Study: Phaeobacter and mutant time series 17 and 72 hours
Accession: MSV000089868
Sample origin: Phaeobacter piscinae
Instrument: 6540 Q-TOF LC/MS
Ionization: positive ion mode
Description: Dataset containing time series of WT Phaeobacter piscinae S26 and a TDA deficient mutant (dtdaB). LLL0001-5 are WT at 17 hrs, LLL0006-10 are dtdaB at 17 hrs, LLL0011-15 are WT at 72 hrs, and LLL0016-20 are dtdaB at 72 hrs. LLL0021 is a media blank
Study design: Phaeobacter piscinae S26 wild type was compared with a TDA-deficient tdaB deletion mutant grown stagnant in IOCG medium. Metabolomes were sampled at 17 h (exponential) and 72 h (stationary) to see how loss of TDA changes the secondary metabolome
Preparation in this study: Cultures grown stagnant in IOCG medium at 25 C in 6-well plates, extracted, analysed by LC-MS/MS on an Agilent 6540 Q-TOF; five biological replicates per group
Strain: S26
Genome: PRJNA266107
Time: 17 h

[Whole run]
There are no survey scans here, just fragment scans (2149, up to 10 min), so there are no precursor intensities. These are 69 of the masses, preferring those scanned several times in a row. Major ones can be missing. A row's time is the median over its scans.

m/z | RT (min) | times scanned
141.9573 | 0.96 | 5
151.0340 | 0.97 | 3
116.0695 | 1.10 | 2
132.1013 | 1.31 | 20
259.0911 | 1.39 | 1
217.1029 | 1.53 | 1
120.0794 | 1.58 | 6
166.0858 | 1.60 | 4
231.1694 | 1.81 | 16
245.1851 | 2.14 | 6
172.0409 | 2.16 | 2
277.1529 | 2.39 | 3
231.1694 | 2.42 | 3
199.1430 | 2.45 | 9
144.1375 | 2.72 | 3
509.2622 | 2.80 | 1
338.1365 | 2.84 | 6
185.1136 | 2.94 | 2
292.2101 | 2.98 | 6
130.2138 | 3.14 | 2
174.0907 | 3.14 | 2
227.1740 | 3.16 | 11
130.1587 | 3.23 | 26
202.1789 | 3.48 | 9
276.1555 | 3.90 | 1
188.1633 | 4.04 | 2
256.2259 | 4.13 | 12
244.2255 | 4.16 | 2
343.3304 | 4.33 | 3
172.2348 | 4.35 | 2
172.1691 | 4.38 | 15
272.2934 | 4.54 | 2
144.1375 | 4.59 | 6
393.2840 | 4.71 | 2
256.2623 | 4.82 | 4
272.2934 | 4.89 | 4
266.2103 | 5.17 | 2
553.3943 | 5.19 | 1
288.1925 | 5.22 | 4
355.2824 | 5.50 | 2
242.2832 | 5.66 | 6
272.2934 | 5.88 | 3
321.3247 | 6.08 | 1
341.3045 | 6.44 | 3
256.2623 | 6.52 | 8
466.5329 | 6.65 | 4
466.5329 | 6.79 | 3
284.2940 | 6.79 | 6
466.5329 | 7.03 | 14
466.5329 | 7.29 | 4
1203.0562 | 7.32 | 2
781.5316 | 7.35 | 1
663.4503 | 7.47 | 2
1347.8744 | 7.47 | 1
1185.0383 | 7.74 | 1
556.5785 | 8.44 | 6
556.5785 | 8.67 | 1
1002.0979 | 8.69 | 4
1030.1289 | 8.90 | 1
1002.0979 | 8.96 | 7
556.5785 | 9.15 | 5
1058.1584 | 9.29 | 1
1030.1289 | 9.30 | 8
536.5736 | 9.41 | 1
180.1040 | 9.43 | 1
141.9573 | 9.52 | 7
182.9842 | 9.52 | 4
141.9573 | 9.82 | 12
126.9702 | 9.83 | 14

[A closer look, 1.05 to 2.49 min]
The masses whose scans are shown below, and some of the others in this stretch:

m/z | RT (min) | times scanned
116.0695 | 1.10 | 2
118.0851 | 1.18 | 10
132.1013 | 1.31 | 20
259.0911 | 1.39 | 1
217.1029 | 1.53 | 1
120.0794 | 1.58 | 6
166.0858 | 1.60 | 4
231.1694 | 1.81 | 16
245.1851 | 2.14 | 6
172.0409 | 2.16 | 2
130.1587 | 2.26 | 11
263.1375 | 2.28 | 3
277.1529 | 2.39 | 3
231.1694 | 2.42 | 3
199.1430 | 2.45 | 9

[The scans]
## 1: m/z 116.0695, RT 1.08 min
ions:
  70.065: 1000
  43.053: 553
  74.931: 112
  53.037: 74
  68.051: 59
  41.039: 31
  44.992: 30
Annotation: Proline, C5H9NO2, [M+H]+, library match (level 2). SMILES O=C(O)C1CCCN1. Class: Organic acids and derivatives / Carboxylic acids and derivatives.
Fragment ions:
41.039 = C3H5+ (loss of C2H5NO2)
43.053 = C3H7+ (loss of C2H3NO2)
70.065 = C4H8N+ pyrrolinium (proline/pyrrolidine immonium)

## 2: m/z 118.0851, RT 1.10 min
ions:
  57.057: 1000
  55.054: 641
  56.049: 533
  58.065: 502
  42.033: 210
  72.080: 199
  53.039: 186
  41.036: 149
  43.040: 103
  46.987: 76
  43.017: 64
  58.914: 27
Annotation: Ion formula C5H12NO2+; adduct and structure open.
Fragment ions:
42.033 = C2H4N+ (loss of C3H8O2)
43.017 = C2H3O+ (loss of C3H9NO)
53.039 = C4H5+
55.054 = C4H7+ (loss of CH5NO2)
56.049 = C3H6N+ (loss of C2H6O2)
58.065 = C3H8N+ (loss of C2H4O2)
72.080 = C4H10N+ (loss of CH2O2)

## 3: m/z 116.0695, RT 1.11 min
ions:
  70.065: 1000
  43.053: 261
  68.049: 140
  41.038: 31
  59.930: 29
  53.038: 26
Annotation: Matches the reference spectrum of Proline. Formula C5H9NO2, ion [M+H]+, structure O=C(O)C1CCCN1. (Organic acids and derivatives / Carboxylic acids and derivatives).
Fragment ions:
41.038 = C3H5+ (loss of C2H5NO2)
43.053 = C3H7+ (loss of C2H3NO2)
53.038 = C4H5+ (loss of CH5NO2)
68.049 = C4H6N+ (loss of CH4O2)
70.065 = C4H8N+ pyrrolinium (proline/pyrrolidine immonium)

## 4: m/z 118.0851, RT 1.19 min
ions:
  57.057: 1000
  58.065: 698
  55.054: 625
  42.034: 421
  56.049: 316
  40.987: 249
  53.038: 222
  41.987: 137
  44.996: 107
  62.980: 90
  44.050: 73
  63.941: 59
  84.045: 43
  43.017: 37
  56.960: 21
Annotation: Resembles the [M+H]+ spectrum of 2-aminobutyric acid (CCC(N)C(=O)O, m/z 104.0706); the precursor differs by +CH2. 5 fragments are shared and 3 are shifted. That gives C5H11NO2 ([M+H]+). Probably one more CH2 (methylated form or homolog); the site is not known. Treat the relationship as a lead only.
Fragment ions:
42.034 = C2H4N+ (loss of C3H8O2)
43.017 = C2H3O+ (loss of C3H9NO)
55.054 = C4H7+ (loss of CH5NO2)
56.049 = C3H6N+ (loss of C2H6O2)
58.065 = C3H8N+ (loss of C2H4O2)

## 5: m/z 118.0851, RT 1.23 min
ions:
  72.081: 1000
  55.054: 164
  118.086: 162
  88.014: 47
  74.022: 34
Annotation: Ion formula C5H12NO2+; adduct and structure open. Likely class: Carboxylic acids and derivatives.
Fragment ions:
55.054 = C4H7+ (loss of CH5NO2)
72.081 = C4H10N+ (loss of CH2O2)
118.086 = C5H12NO2+ precursor

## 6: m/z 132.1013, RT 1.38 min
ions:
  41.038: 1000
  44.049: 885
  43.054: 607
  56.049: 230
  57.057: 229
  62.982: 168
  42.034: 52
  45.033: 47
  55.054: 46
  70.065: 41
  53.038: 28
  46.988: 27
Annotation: C6H14NO2+; most likely C6H13NO2 as [M+H]+. No structure assigned.
Candidates for C6H13NO2 [M+H]+, with the chance of each:
Leucine, CC(C)CC(N)C(=O)O 15%
Norleucine, CCCCC(N)C(=O)O 6%
something else 79%
Fragment ions:
41.038 = C3H5+ (loss of C3H9NO2)
42.034 = C2H4N+ (loss of C4H10O2)
43.054 = C3H7+ (loss of C3H7NO2)
44.049 = C2H6N+ (loss of C4H8O2)
45.033 = C2H5O+ (loss of C4H9NO)
55.054 = C4H7+ (loss of C2H7NO2)
56.049 = C3H6N+ (loss of C3H8O2)
70.065 = C4H8N+ (loss of C2H6O2)

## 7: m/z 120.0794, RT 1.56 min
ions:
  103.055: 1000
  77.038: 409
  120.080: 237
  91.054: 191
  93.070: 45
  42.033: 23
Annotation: Ion formula C8H10N+; adduct and structure open.
Fragment ions:
77.038 = C6H5+ (loss of C2H5N)
91.054 = C7H7+ (loss of CH3N)
93.070 = C7H9+ (loss of HCN)
103.055 = C8H7+ (loss of NH3)
120.080 = C8H10N+ precursor

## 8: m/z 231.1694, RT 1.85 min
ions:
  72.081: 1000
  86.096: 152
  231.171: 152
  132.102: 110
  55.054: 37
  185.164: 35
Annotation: C11H23N2O3+; most likely C11H22N2O3 as [M+H]+. No structure assigned. Likely class: Carboxylic acids and derivatives.
Candidates for C11H22N2O3 [M+H]+, with the chance of each:
Valylleucine, CC(C)CC(NC(=O)C(N)C(C)C)C(=O)O 8%
ValylIsoleucine, CCC(C)C(NC(=O)C(N)C(C)C)C(=O)O 5%
something else 87%
Fragment ions:
72.081 = C4H10N+
86.096 = C5H12N+
132.102 = C6H14NO2+ (loss of C5H9NO)
231.171 = C11H23N2O3+ precursor

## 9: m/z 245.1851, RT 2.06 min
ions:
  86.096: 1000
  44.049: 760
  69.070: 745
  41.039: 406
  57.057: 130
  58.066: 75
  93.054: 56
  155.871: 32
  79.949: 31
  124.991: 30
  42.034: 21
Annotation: C12H25N2O3+; most likely C12H24N2O3 as [M+H]+. No structure assigned. Likely class: Carboxylic acids and derivatives.
Fragment ions:
41.039 = C3H5+
44.049 = C2H6N+
58.066 = C3H8N+
69.070 = C5H9+
86.096 = C5H12N+
93.054 = C3H9O3+

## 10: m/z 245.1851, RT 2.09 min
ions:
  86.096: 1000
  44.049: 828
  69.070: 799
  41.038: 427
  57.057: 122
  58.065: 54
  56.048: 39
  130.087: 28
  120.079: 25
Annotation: C12H25N2O3+; most likely C12H24N2O3 as [M+H]+. No structure assigned. Likely class: Carboxylic acids and derivatives.
Fragment ions:
41.038 = C3H5+
44.049 = C2H6N+
58.065 = C3H8N+
69.070 = C5H9+
86.096 = C5H12N+

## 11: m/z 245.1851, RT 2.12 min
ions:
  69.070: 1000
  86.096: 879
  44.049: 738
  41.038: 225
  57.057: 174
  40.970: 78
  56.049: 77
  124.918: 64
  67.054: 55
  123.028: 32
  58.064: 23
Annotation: C12H25N2O3+; most likely C12H24N2O3 as [M+H]+. No structure assigned. Likely class: Carboxylic acids and derivatives.
Fragment ions:
41.038 = C3H5+
44.049 = C2H6N+
56.049 = C3H6N+
67.054 = C5H7+
69.070 = C5H9+
86.096 = C5H12N+

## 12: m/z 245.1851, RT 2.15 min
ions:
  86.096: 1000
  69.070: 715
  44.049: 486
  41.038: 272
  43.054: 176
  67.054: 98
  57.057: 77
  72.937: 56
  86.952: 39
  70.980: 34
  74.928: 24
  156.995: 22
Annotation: C12H25N2O3+; most likely C12H24N2O3 as [M+H]+. No structure assigned. Likely class: Carboxylic acids and derivatives.
Fragment ions:
41.038 = C3H5+
43.054 = C3H7+
44.049 = C2H6N+
67.054 = C5H7+
69.070 = C5H9+
86.096 = C5H12N+

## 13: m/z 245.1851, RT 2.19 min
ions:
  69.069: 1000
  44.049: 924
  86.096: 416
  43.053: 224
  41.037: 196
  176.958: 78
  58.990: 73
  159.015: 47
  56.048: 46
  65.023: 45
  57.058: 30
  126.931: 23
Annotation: C12H25N2O3+; most likely C12H24N2O3 as [M+H]+. No structure assigned. Likely class: Carboxylic acids and derivatives.
Fragment ions:
41.037 = C3H5+
43.053 = C3H7+
44.049 = C2H6N+
56.048 = C3H6N+
65.023 = CH5O3+
69.069 = C5H9+
86.096 = C5H12N+

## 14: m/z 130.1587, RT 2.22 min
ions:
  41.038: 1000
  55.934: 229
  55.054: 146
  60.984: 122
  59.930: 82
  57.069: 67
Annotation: Ion formula C8H20N+; adduct and structure open. Likely class: Organonitrogen compounds.
Fragment ions:
41.038 = C3H5+
55.054 = C4H7+
57.069 = C4H9+ (loss of C4H11N)

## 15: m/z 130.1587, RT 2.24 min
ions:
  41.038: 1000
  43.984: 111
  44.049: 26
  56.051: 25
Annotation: Ion formula C8H20N+; adduct and structure open. Likely class: Organonitrogen compounds.
Fragment ions:
41.038 = C3H5+

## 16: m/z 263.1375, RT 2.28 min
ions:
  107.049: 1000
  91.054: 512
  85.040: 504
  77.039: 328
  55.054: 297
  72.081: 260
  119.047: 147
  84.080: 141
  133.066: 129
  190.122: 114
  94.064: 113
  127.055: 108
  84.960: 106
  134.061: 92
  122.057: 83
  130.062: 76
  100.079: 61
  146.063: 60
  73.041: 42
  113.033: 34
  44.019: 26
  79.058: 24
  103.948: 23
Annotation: C14H19N2O3+; most likely C14H18N2O3 as [M+H]+. No structure assigned.
Fragment ions:
55.054 = C4H7+
72.081 = C4H10N+
73.041 = C2H5N2O+
77.039 = C6H5+
84.080 = C5H10N+
85.040 = C3H5N2O+
91.054 = C7H7+
94.064 = C6H8N+
107.049 = C7H7O+
127.055 = C10H7+
134.061 = C8H8NO+
190.122 = C12H16NO+ (loss of C2H3NO2)

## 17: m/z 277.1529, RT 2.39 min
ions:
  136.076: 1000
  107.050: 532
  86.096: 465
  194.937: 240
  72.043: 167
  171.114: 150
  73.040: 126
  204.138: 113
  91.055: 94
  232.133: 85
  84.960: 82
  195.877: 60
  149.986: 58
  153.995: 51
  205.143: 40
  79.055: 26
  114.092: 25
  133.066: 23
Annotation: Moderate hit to Cyclo(Tyr-Leu), CC(C)CC1NC(=O)C(Cc2ccc(O)cc2)NC1=O; C15H20N2O3 as [M+H]+. The formula is firmer than the structure. (Organic acids and derivatives / Carboxylic acids and derivatives).
Fragment ions:
73.040 = C2H5N2O+
79.055 = C6H7+
86.096 = C5H12N+
91.055 = C7H7+
107.050 = C7H7O+
136.076 = C8H10NO+
171.114 = C8H15N2O2+
204.138 = C13H18NO+ (loss of C2H3NO2)
232.133 = C14H18NO2+ (loss of CH3NO)

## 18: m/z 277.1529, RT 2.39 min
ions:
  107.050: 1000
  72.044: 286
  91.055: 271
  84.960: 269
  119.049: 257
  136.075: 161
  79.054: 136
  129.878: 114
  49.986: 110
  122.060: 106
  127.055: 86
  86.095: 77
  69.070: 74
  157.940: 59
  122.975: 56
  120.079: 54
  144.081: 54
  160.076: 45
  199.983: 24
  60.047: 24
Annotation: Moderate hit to Cyclo(Tyr-Leu), C1(=O)NC(Cc2ccc(O)cc2)C(=O)NC1CC(C)C; C15H20N2O3 as [M+H]+. The formula is firmer than the structure. Class: Carboxylic acids and derivatives.
Fragment ions:
72.044 = C3H6NO+
79.054 = C6H7+
91.055 = C7H7+
107.050 = C7H7O+
119.049 = C8H7O+
122.060 = C7H8NO+
136.075 = C8H10NO+

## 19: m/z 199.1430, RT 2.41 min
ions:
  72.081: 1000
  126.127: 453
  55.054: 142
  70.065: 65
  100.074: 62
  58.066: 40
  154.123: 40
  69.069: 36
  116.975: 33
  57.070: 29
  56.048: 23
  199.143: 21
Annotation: Tentative composition C10H19N2O2+.
Fragment ions:
55.054 = C4H7+
58.066 = C3H8N+
70.065 = C4H8N+
72.081 = C4H10N+
100.074 = C5H10NO+ (loss of C5H9NO)
126.127 = C8H16N+ (loss of C2H3NO2)
199.143 = C10H19N2O2+ precursor

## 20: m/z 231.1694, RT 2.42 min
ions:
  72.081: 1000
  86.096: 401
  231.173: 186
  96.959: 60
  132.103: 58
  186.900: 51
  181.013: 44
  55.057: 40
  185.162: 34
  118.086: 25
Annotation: Neutral formula C11H22N2O3 ([M+H]+); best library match ValylIsoleucine, SMILES CCC(C)C(NC(=O)C(N)C(C)C)C(=O)O. Regioisomers cannot be ruled out by MS2. Belongs to Organic acids and derivatives > Carboxylic acids and derivatives.
Fragment ions:
72.081 = C4H10N+
86.096 = C5H12N+
132.103 = C6H14NO2+ (loss of C5H9NO)

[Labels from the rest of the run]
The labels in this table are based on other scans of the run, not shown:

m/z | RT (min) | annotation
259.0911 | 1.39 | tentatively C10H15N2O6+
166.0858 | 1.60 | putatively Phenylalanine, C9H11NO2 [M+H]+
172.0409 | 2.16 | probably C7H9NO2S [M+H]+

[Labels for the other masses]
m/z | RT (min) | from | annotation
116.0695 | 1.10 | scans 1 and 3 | putatively Proline, C5H9NO2 [M+H]+
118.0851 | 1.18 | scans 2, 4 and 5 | probably C5H11NO2 [M+H]+
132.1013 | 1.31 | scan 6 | probably C6H13NO2 [M+H]+
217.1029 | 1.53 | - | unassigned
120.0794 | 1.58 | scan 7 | C8H10N+
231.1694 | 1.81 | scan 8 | probably C11H22N2O3 [M+H]+
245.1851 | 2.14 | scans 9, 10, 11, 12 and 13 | probably C12H24N2O3 [M+H]+
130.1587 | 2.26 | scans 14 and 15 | C8H20N+
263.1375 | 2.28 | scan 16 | probably C14H18N2O3 [M+H]+
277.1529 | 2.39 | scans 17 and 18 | tentatively Cyclo(Tyr-Leu) or an isomer, C15H20N2O3 [M+H]+
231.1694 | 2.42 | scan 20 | putatively ValylIsoleucine or an isomer, C11H22N2O3 [M+H]+
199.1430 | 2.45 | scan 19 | tentatively C10H19N2O2+